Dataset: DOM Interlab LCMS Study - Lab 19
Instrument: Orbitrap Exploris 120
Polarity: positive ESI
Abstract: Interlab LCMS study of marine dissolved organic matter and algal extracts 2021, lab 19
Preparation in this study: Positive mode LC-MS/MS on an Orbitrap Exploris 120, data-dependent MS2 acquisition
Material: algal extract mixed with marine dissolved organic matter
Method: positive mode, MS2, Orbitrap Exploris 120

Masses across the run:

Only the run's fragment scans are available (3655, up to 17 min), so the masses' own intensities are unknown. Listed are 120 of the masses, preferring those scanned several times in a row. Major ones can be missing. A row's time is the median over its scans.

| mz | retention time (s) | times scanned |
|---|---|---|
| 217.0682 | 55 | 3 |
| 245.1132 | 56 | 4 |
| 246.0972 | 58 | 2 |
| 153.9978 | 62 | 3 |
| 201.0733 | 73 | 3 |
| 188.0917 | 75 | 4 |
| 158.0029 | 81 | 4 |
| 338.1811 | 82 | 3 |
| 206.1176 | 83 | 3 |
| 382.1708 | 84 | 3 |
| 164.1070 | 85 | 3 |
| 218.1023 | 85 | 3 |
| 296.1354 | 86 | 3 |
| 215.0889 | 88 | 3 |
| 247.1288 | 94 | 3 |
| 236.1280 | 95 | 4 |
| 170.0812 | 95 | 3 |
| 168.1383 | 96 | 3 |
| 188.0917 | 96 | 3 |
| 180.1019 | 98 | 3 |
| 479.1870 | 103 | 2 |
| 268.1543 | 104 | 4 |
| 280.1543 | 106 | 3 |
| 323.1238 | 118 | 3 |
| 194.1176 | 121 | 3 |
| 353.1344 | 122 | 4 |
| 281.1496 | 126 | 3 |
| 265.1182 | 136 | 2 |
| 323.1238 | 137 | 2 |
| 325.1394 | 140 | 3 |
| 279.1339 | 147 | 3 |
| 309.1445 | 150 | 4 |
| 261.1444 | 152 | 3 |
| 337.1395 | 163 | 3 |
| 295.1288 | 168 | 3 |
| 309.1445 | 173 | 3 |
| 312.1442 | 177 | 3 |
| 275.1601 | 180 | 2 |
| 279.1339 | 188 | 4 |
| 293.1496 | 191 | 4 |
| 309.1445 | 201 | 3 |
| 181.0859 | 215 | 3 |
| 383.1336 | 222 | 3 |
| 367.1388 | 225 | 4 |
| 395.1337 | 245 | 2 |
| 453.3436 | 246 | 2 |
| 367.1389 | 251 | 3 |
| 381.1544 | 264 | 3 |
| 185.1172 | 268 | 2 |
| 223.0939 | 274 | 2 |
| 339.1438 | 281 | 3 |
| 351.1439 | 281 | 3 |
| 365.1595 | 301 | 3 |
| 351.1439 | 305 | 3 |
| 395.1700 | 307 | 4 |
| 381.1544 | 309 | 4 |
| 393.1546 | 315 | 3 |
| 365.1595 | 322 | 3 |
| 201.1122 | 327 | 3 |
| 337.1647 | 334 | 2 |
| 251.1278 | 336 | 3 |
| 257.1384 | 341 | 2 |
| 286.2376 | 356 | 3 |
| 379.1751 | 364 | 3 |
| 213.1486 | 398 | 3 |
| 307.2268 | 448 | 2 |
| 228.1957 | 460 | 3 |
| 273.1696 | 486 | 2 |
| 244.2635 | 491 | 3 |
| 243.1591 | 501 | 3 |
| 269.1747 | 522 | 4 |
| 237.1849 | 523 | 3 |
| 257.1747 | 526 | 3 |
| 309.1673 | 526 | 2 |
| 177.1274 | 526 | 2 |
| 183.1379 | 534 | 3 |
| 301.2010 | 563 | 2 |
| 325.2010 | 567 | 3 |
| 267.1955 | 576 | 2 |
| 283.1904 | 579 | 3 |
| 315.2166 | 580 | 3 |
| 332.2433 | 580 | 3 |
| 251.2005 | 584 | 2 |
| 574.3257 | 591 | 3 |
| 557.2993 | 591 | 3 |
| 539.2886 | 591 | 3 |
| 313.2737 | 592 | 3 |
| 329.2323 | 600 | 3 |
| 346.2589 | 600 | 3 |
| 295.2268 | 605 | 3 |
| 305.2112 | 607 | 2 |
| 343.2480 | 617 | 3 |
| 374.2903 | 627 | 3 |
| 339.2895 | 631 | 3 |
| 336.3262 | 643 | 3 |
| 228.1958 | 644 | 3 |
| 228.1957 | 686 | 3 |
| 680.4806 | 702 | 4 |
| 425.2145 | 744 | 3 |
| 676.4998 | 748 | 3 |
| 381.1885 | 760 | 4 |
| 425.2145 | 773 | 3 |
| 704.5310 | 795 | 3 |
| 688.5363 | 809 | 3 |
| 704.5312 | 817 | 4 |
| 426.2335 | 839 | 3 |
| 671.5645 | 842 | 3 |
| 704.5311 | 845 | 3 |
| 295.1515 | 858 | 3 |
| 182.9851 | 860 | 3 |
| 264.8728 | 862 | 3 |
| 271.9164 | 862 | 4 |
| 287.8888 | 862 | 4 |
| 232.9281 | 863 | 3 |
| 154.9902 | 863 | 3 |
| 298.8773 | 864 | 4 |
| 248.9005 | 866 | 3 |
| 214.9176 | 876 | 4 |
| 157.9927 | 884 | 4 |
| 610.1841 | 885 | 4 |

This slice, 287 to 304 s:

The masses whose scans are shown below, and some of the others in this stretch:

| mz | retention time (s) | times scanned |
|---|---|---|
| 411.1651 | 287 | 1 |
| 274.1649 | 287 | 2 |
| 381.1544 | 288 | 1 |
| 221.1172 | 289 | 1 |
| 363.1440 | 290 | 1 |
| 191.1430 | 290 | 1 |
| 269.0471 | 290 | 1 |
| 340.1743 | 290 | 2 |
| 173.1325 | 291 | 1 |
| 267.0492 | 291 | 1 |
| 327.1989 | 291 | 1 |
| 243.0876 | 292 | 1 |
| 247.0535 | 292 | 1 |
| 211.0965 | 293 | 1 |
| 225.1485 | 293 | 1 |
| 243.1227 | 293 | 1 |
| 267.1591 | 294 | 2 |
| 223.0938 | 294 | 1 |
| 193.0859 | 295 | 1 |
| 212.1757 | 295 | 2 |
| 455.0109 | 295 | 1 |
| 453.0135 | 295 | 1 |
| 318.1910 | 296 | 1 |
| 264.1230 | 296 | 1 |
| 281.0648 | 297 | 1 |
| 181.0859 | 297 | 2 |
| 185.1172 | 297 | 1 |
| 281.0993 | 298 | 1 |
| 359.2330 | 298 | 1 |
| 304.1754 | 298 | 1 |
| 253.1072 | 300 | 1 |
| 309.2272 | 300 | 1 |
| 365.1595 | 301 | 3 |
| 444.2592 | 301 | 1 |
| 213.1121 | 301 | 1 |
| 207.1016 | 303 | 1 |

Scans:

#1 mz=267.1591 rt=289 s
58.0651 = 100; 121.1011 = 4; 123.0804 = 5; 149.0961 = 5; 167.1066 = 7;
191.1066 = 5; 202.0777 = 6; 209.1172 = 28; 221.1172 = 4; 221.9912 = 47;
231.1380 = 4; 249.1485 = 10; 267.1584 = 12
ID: Ion formula probably C15H23O4+. Some main peaks are unassigned, so the spectrum may be mixed.

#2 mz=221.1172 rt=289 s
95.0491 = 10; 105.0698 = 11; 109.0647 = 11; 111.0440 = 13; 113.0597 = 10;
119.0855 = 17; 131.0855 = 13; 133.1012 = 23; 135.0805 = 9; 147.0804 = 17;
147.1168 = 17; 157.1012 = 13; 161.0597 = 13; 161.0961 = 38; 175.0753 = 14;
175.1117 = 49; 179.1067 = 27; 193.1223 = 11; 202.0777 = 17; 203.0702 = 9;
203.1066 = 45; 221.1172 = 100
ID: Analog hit: artemisinin | CC1CCC2C(C)C(=O)OC3OC4(C)CCC1C32OO4 | [M+H-H2O]+ | delta -44.0262 | -C2H4O. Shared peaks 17, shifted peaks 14. That gives C13H17O3+. The link is tentative.
Peak assignments: 95.0491 = C6H7O+ loss of C7H10O2; 105.0698 = C8H9+ loss of C5H8O3; 109.0647 = C7H9O+ loss of C6H8O2; 113.0597 = C6H9O2+ loss of C7H8O; 119.0855 = C9H11+ loss of C4H6O3; 131.0855 = C10H11+ loss of C3H6O3; 133.1012 = C10H13+ loss of C3H4O3; 135.0805 = C9H11O+ loss of C4H6O2; 147.0804 = C10H11O+ loss of C3H6O2; 147.1168 = C11H15+ loss of C2H2O3; 157.1012 = C12H13+ loss of CH2O2 + H2O; 161.0961 = C11H13O+ loss of C2H4O2; 175.1117 = C12H15O+ loss of CH2O2; 179.1067 = C11H15O2+ loss of C2H2O; 193.1223 = C12H17O2+ loss of CO; 203.1066 = C13H15O2+ loss of H2O; 221.1172 = precursor

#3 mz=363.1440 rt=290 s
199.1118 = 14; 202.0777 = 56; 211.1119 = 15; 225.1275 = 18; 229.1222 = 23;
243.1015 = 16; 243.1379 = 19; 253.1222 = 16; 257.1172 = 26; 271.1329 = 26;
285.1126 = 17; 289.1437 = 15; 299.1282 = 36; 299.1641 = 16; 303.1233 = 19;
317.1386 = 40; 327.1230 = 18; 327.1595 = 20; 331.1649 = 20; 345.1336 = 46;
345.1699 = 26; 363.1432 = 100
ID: Ion formula C19H23O7+; adduct and structure open. (p = 1.00).
Peak assignments: 199.1118 = C14H15O+ loss of C5H8O6; 211.1119 = C15H15O+ loss of C4H8O6; 225.1275 = C16H17O+ loss of C3H6O6; 229.1222 = C15H17O2+ loss of C4H6O5; 243.1015 = C15H15O3+ loss of C4H8O4; 243.1379 = C16H19O2+ loss of C3H4O5; 253.1222 = C17H17O2+ loss of C2H6O5; 257.1172 = C16H17O3+ loss of C3H6O4; 271.1329 = C17H19O3+ loss of C2H4O4; 285.1126 = C17H17O4+ loss of C2H6O3; 289.1437 = C17H21O4+ loss of C2H2O3; 299.1282 = C18H19O4+ loss of CH2O2 + H2O; 303.1233 = C17H19O5+ loss of C2H4O2; 317.1386 = C18H21O5+ loss of CH2O2; 327.1230 = C19H19O5+ loss of 2 H2O; 345.1336 = C19H21O6+ loss of H2O; 363.1432 = precursor

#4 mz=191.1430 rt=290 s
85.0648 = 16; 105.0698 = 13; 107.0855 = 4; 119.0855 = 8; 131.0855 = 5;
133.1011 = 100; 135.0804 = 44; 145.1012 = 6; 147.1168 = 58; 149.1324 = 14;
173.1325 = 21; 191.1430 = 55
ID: Ion formula C13H19O+; adduct and structure open. (p = 1.00).
Peak assignments: 85.0648 = C5H9O+ loss of C8H10; 105.0698 = C8H9+ loss of C5H10O; 107.0855 = C8H11+ loss of C5H8O; 119.0855 = C9H11+ loss of C4H8O; 131.0855 = C10H11+ loss of C3H8O; 133.1011 = C10H13+ loss of C3H6O; 135.0804 = C9H11O+ loss of C4H8; 145.1012 = C11H13+ loss of C2H6O; 147.1168 = C11H15+ loss of C2H4O; 149.1324 = C11H17+ loss of C2H2O; 173.1325 = C13H17+ loss of H2O; 191.1430 = precursor

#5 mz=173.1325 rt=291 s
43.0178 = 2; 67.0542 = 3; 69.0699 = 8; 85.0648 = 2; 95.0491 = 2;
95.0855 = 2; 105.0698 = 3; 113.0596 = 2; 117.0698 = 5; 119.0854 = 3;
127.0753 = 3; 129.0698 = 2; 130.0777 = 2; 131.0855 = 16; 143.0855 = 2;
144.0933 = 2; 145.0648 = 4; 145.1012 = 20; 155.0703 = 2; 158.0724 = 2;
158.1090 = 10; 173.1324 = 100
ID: Ion formula C13H17+; adduct and structure open. (p = 1.00).
Peak assignments: 67.0542 = C5H7+ loss of C8H10; 69.0699 = C5H9+ loss of C8H8; 95.0855 = C7H11+ loss of C6H6; 105.0698 = C8H9+ loss of C5H8; 117.0698 = C9H9+ loss of C4H8; 119.0854 = C9H11+ loss of C4H6; 129.0698 = C10H9+ loss of C3H8; 130.0777 = C10H10+•; 131.0855 = C10H11+ loss of C3H6; 143.0855 = C11H11+ loss of C2H6; 144.0933 = C11H12+•; 145.1012 = C11H13+ loss of C2H4; 158.1090 = C12H14+•; 173.1324 = precursor

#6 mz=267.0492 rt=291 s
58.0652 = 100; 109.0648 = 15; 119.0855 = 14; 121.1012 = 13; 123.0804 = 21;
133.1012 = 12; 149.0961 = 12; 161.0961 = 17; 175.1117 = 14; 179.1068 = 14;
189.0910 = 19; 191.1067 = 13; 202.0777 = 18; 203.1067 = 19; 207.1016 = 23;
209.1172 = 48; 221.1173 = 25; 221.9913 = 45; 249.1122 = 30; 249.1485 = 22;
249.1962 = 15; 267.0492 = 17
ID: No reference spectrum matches. Formula: undetermined. Precursor loses C2H7N to 221.9913. Low-mass fragments fit 109.0648 C7H9O+, 58.0652 C3H8N+.

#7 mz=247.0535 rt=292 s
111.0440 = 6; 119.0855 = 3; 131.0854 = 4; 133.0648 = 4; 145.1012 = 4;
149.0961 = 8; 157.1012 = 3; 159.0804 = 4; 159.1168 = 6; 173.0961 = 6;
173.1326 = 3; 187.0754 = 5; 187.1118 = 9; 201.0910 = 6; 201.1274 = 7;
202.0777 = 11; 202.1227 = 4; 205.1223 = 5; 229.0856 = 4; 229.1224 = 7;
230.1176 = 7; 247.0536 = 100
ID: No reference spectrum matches. Formula: undetermined. Low-mass fragments fit 131.0854 C10H11+, 119.0855 C9H11+.

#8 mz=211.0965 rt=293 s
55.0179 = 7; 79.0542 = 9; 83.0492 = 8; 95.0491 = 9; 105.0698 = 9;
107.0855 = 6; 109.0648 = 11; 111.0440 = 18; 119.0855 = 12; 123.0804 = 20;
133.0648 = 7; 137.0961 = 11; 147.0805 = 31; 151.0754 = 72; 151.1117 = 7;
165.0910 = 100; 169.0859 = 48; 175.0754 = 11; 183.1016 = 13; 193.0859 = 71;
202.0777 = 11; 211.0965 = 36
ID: Ion formula C11H15O4+; adduct and structure open. (p = 1.00).
Peak assignments: 55.0179 = C3H3O+ loss of C8H12O3; 79.0542 = C6H7+ loss of C5H8O4; 83.0492 = C5H7O+ loss of C6H8O3; 95.0491 = C6H7O+ loss of C5H8O3; 105.0698 = C8H9+ loss of C3H6O4; 107.0855 = C8H11+ loss of C3H4O4; 109.0648 = C7H9O+ loss of C4H6O3; 111.0440 = C6H7O2+ loss of C5H8O2; 119.0855 = C9H11+ loss of C2H4O4; 133.0648 = C9H9O+ loss of C2H6O3; 147.0805 = C10H11O+ loss of CH2O2 + H2O; 151.0754 = C9H11O2+ loss of C2H4O2; 165.0910 = C10H13O2+ loss of CH2O2; 169.0859 = C9H13O3+ loss of C2H2O; 175.0754 = C11H11O2+ loss of 2 H2O; 183.1016 = C10H15O3+ loss of CO; 193.0859 = C11H13O3+ loss of H2O; 211.0965 = precursor

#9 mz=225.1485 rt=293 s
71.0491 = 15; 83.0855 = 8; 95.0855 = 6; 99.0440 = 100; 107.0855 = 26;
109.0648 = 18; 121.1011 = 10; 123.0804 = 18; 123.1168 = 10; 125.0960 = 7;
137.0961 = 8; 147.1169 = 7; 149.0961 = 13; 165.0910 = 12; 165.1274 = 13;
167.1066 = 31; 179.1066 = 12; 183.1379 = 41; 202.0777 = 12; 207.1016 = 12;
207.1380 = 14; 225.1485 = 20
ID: Ion formula C13H21O3+; adduct and structure open. (p = 1.00).
Peak assignments: 71.0491 = C4H7O+ loss of C9H14O2; 83.0855 = C6H11+ loss of C7H10O3; 95.0855 = C7H11+ loss of C6H10O3; 99.0440 = C5H7O2+ loss of C8H14O; 107.0855 = C8H11+ loss of C5H10O3; 109.0648 = C7H9O+ loss of C6H12O2; 123.1168 = C9H15+ loss of C4H6O3; 125.0960 = C8H13O+ loss of C5H8O2; 147.1169 = C11H15+ loss of C2H6O3; 149.0961 = C10H13O+ loss of C3H8O2; 165.0910 = C10H13O2+ loss of C3H8O; 165.1274 = C11H17O+ loss of C2H4O2; 167.1066 = C10H15O2+ loss of C3H6O; 179.1066 = C11H15O2+ loss of C2H6O; 183.1379 = C11H19O2+ loss of C2H2O; 207.1380 = C13H19O2+ loss of H2O; 225.1485 = precursor

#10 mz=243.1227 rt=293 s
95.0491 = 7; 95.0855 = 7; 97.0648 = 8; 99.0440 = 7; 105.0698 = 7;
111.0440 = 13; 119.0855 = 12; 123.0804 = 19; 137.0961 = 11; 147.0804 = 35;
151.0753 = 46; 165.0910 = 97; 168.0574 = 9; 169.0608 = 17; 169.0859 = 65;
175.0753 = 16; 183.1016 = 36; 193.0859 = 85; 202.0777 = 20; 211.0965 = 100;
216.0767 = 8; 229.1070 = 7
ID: C12H19O5+; most likely C12H18O5 as [M+H]+. No structure assigned. (p = 0.97).
Peak assignments: 95.0491 = C6H7O+ loss of C6H12O4; 95.0855 = C7H11+ loss of C5H8O5; 97.0648 = C6H9O+ loss of C6H10O4; 99.0440 = C5H7O2+ loss of C7H12O3; 105.0698 = C8H9+ loss of C4H10O5; 111.0440 = C6H7O2+ loss of C6H12O3; 119.0855 = C9H11+ loss of C3H8O5; 147.0804 = C10H11O+; 151.0753 = C9H11O2+ loss of C3H8O3; 165.0910 = C10H13O2+ loss of C2H6O3; 169.0859 = C9H13O3+ loss of C3H6O2; 175.0753 = C11H11O2+; 183.1016 = C10H15O3+ loss of C2H4O2; 193.0859 = C11H13O3+; 211.0965 = C11H15O4+ loss of CH4O; 229.1070 = C11H17O5+ loss of CH2

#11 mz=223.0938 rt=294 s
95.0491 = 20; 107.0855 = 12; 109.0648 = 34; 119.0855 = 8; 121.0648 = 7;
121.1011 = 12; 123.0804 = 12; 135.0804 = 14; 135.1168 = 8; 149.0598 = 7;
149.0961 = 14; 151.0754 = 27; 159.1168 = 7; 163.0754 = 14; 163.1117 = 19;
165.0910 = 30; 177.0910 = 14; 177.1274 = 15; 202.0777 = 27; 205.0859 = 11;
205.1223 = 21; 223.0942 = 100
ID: C10H16NaO4+; most likely C10H16O4 as [M+Na]+. No structure assigned. (p = 0.77).
Peak assignments: 95.0491 = C6H7O+ loss of C4H9NaO3; 107.0855 = C8H11+ loss of C2H5NaO4; 109.0648 = C7H9O+ loss of C3H7NaO3; 119.0855 = C9H11+; 121.0648 = C8H9O+; 135.0804 = C9H11O+; 149.0598 = C9H9O2+; 149.0961 = C10H13O+; 151.0754 = C9H11O2+; 163.0754 = C10H11O2+; 165.0910 = C10H13O2+; 223.0942 = precursor

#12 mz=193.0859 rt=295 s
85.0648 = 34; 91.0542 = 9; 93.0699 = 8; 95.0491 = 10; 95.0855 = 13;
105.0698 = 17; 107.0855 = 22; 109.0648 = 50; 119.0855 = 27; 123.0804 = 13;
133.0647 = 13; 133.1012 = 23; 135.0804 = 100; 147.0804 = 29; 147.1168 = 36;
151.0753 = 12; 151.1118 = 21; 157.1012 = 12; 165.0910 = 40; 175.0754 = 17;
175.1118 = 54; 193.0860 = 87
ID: Ion formula C11H13O3+; adduct and structure open. (p = 1.00).
Peak assignments: 85.0648 = C5H9O+ loss of C6H4O2; 91.0542 = C7H7+ loss of C4H6O3; 93.0699 = C7H9+ loss of C4H4O3; 95.0491 = C6H7O+ loss of C5H6O2; 95.0855 = C7H11+ loss of C4H2O3; 105.0698 = C8H9+ loss of C3H4O3; 107.0855 = C8H11+ loss of C3H2O3; 109.0648 = C7H9O+ loss of C4H4O2; 119.0855 = C9H11+ loss of C2H2O3; 133.0647 = C9H9O+ loss of C2H4O2; 135.0804 = C9H11O+ loss of C2H2O2; 147.0804 = C10H11O+ loss of CH2O2; 151.0753 = C9H11O2+ loss of C2H2O; 165.0910 = C10H13O2+ loss of CO; 175.0754 = C11H11O2+ loss of H2O; 193.0860 = precursor

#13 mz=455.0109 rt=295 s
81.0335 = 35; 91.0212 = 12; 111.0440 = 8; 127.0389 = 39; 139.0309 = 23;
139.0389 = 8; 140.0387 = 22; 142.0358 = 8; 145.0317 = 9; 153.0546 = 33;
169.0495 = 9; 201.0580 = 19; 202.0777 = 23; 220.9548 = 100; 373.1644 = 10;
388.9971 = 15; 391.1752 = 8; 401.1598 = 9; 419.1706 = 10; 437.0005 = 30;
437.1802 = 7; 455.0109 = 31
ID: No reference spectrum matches. Formula: undetermined. Precursor loses H2O to 437.0005. Low-mass fragments fit 169.0495 C8H9O4+, 153.0546 C8H9O3+, 139.0389 C7H7O3+, 127.0389 C6H7O3+, 111.0440 C6H7O2+, 81.0335 C5H5O+.

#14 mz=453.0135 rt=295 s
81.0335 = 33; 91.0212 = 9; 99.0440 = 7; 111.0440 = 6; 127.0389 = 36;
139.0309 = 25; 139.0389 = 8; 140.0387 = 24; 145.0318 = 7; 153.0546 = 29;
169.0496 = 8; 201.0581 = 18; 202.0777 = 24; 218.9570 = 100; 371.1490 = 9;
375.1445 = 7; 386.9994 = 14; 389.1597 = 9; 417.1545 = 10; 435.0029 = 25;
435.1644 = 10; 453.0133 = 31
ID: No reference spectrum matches. Formula: undetermined. Precursor loses H2O to 435.0029. Low-mass fragments fit 169.0496 C8H9O4+, 153.0546 C8H9O3+, 139.0389 C7H7O3+, 127.0389 C6H7O3+, 111.0440 C6H7O2+, 99.0440 C5H7O2+, 81.0335 C5H5O+.

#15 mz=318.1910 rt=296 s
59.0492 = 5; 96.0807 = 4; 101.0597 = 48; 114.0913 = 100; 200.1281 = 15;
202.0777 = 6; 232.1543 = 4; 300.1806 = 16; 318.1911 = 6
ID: C15H28NO6+; most likely C15H27NO6 as [M+H]+. No structure assigned. (p = 0.99).
Peak assignments: 59.0492 = C3H7O+; 96.0807 = C6H10N+; 101.0597 = C5H9O2+; 114.0913 = C6H12NO+; 200.1281 = C10H18NO3+ loss of C5H10O3; 232.1543 = C11H22NO4+ loss of C4H6O2; 300.1806 = C15H26NO5+ loss of H2O; 318.1911 = precursor

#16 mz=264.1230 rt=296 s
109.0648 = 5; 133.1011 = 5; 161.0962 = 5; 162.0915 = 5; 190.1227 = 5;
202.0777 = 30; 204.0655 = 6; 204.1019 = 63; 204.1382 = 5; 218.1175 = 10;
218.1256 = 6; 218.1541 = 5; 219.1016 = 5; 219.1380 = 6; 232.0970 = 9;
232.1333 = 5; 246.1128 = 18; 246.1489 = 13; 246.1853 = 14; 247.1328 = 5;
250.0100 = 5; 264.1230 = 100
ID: Ion formula C14H18NO4+; adduct and structure open. (p = 0.98).
Peak assignments: 109.0648 = C7H9O+ loss of C7H9NO3; 133.1011 = C10H13+ loss of C4H5NO4; 161.0962 = C11H13O+ loss of C3H5NO3; 162.0915 = C10H12NO+ loss of C4H6O3; 190.1227 = C12H16NO+ loss of C2H2O3; 204.0655 = C11H10NO3+ loss of C3H8O; 204.1019 = C12H14NO2+ loss of C2H4O2; 218.1175 = C13H16NO2+ loss of CH2O2; 219.1016 = C13H15O3+ loss of CH3NO; 232.0970 = C13H14NO3+ loss of CH4O; 246.1128 = C14H16NO3+ loss of H2O; 264.1230 = precursor

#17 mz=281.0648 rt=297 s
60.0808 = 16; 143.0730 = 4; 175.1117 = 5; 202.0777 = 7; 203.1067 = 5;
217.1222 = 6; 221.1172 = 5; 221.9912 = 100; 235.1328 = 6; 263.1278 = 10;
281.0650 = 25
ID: Ion formula C13H18BrN2+; adduct and structure open. (p = 0.99).
Possible structures for C13H18BrN2 [M]+ (probability): 2-(5-bromo-1H-indol-3-yl)ethyl-trimethylazanium, C[N+](C)(C)CCc1c[nH]c2ccc(Br)cc12 (7%); C[N+](C)(C)CCc1c[nH]c2cc(Br)ccc12 (in silico) (6%); not listed (87%)
Peak assignments: 60.0808 = C3H10N+; 221.9912 = C10H9BrN+ loss of C3H9N; 281.0650 = precursor

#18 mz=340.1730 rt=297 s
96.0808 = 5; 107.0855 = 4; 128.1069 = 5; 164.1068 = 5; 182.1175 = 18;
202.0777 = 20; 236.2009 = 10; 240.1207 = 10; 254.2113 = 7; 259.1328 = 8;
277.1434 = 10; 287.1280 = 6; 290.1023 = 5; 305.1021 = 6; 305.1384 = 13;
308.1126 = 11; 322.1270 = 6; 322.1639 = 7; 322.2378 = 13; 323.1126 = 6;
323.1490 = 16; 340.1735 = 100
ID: Ion formula C15H27NNaO6+; adduct and structure open. This ion alone may not settle the call.

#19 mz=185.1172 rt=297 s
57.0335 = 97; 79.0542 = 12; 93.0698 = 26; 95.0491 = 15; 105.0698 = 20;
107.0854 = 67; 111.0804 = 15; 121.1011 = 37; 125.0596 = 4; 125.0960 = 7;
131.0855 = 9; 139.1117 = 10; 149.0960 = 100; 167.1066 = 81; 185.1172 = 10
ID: C10H17O3+; most likely C10H16O3 as [M+H]+. No structure assigned. (p = 0.82).
Peak assignments: 57.0335 = C3H5O+ loss of C7H12O2; 79.0542 = C6H7+ loss of C4H10O3; 93.0698 = C7H9+ loss of C3H8O3; 95.0491 = C6H7O+ loss of C4H10O2; 105.0698 = C8H9+; 107.0854 = C8H11+ loss of C2H6O3; 111.0804 = C7H11O+ loss of C3H6O2; 125.0596 = C7H9O2+ loss of C3H8O; 125.0960 = C8H13O+ loss of C2H4O2; 131.0855 = C10H11+ loss of 3 H2O; 139.1117 = C9H15O+ loss of CH2O2; 149.0960 = C10H13O+ loss of 2 H2O; 167.1066 = C10H15O2+ loss of H2O; 185.1172 = precursor

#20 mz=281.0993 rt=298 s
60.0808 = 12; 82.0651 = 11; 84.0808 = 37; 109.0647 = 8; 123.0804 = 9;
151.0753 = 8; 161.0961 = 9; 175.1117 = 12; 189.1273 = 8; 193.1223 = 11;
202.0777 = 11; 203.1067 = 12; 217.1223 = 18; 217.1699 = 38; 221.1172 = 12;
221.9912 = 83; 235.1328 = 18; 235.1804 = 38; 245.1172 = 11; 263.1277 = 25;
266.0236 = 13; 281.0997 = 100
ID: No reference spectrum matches. Formula: undetermined. Low-mass fragments fit 151.0753 C9H11O2+, 109.0647 C7H9O+, 84.0808 C5H10N+, 82.0651 C5H8N+, 60.0808 C3H10N+. Possible markers: 84.0808 (lysine or pipecolate immonium).

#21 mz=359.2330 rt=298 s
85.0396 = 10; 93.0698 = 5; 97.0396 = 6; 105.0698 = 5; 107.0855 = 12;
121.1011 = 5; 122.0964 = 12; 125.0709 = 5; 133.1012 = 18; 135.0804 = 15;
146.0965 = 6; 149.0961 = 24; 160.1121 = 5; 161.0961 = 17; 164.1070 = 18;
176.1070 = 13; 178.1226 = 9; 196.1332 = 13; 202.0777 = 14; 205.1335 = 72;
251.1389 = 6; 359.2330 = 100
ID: Ion formula C21H31N2O3+; adduct and structure open. (p = 0.93).
Peak assignments: 85.0396 = C3H5N2O+; 93.0698 = C7H9+; 97.0396 = C4H5N2O+; 105.0698 = C8H9+; 107.0855 = C8H11+; 122.0964 = C8H12N+; 125.0709 = C6H9N2O+; 133.1012 = C10H13+; 135.0804 = C9H11O+; 146.0965 = C10H12N+; 149.0961 = C10H13O+; 160.1121 = C11H14N+ loss of C10H17NO3; 161.0961 = C11H13O+ loss of C10H18N2O2; 164.1070 = C10H14NO+ loss of C11H17NO2; 176.1070 = C11H14NO+ loss of C10H17NO2; 178.1226 = C11H16NO+ loss of C10H15NO2; 196.1332 = C11H18NO2+ loss of C10H13NO; 205.1335 = C12H17N2O+ loss of C9H14O2; 251.1389 = C13H19N2O3+ loss of C8H12; 359.2330 = precursor

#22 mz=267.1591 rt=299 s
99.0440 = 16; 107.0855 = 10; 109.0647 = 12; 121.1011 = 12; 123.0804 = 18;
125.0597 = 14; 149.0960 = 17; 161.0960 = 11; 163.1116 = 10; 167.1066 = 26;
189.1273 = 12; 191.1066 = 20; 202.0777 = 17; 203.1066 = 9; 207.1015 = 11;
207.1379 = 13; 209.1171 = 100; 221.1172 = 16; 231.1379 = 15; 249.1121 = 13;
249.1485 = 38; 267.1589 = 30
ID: Ion formula C15H23O4+; adduct and structure open. (p = 1.00).
Peak assignments: 99.0440 = C5H7O2+ loss of C10H16O2; 107.0855 = C8H11+ loss of C7H12O4; 109.0647 = C7H9O+ loss of C8H14O3; 125.0597 = C7H9O2+ loss of C8H14O2; 149.0960 = C10H13O+ loss of C5H10O3; 161.0960 = C11H13O+ loss of C4H10O3; 163.1116 = C11H15O+ loss of C4H8O3; 167.1066 = C10H15O2+ loss of C5H8O2; 189.1273 = C13H17O+ loss of C2H6O3; 191.1066 = C12H15O2+ loss of C3H8O2; 203.1066 = C13H15O2+; 207.1015 = C12H15O3+ loss of C3H8O; 207.1379 = C13H19O2+ loss of C2H4O2; 209.1171 = C12H17O3+ loss of C3H6O; 221.1172 = C13H17O3+ loss of C2H6O; 231.1379 = C15H19O2+ loss of 2 H2O; 249.1485 = C15H21O3+ loss of H2O; 267.1589 = precursor

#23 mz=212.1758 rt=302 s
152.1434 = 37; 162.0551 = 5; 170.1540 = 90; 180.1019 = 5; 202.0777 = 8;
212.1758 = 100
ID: C11H22N3O+; most likely C11H21N3O as [M+H]+. No structure assigned. (p = 0.79).
Peak assignments: 152.1434 = C10H18N+ loss of CH4N2O; 170.1540 = C10H20NO+ loss of CH2N2; 212.1758 = precursor

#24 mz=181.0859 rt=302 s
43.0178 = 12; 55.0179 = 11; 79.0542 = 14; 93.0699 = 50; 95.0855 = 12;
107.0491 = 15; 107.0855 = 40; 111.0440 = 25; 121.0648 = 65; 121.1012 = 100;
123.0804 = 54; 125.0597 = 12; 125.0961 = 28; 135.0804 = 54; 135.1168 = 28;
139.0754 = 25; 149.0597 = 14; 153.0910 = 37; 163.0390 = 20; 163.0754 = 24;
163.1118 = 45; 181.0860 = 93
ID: Ion formula C10H13O3+; adduct and structure open. (p = 1.00).
Peak assignments: 43.0178 = C2H3O+ loss of C8H10O2; 55.0179 = C3H3O+ loss of C7H10O2; 79.0542 = C6H7+ loss of C4H6O3; 93.0699 = C7H9+ loss of C3H4O3; 95.0855 = C7H11+ loss of C3H2O3; 107.0491 = C7H7O+ loss of C3H6O2; 107.0855 = C8H11+ loss of C2H2O3; 111.0440 = C6H7O2+ loss of C4H6O; 121.0648 = C8H9O+ loss of C2H4O2; 125.0597 = C7H9O2+ loss of C3H4O; 125.0961 = C8H13O+ loss of C2O2; 135.0804 = C9H11O+ loss of CH2O2; 139.0754 = C8H11O2+ loss of C2H2O; 149.0597 = C9H9O2+ loss of CH4O; 153.0910 = C9H13O2+ loss of CO; 163.0754 = C10H11O2+ loss of H2O; 181.0860 = precursor

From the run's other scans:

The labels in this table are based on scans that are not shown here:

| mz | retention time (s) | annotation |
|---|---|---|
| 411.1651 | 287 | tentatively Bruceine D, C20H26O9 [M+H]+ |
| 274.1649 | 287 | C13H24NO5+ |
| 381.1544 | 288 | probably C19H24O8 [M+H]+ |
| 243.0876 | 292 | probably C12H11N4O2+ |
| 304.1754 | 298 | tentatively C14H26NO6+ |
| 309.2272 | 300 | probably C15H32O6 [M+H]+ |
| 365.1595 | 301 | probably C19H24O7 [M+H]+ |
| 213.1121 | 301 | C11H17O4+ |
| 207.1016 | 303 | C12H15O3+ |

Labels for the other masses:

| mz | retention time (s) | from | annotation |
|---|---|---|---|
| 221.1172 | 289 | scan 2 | C13H17O3+ |
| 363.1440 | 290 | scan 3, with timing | probably [M+H-H2O]+ of the molecule that gives 381.1544 (C19H24O8) |
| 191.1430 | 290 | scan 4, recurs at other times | C13H19O+ (perhaps background, or a peak's tail) |
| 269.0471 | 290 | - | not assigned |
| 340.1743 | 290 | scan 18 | probably C15H27NNaO6+ |
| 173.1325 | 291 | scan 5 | C13H17+ |
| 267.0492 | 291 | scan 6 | not assigned |
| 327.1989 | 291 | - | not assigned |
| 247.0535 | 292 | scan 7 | not assigned |
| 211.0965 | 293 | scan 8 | C11H15O4+ |
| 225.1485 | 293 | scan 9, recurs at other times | C13H21O3+ (perhaps background, or a peak's tail) |
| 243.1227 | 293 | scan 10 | probably C12H18O5 [M+H]+ |
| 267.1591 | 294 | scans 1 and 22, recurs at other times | tentatively C15H23O4+ (the spectrum may be mixed) (perhaps background, or a peak's tail) |
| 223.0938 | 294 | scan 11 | probably C10H16O4 [M+Na]+ |
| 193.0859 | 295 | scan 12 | C11H13O3+ |
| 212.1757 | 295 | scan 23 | probably C11H21N3O [M+H]+ |
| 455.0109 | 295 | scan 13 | not assigned |
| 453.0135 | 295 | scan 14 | not assigned |
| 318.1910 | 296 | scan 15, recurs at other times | probably C15H27NO6 [M+H]+ (perhaps background, or a peak's tail) |
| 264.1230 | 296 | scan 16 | C14H18NO4+ |
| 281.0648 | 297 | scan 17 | C13H18BrN2+ |
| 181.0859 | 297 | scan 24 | C10H13O3+ |
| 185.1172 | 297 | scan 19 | probably C10H16O3 [M+H]+ |
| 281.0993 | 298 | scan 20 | not assigned |
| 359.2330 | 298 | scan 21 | C21H31N2O3+ |
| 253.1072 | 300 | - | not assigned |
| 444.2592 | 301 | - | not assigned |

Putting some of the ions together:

- At 288 s, 2 masses probably come from one molecule, C19H24O8: 381.1544 [M+H]+ and 363.1440 [M+H-H2O]+.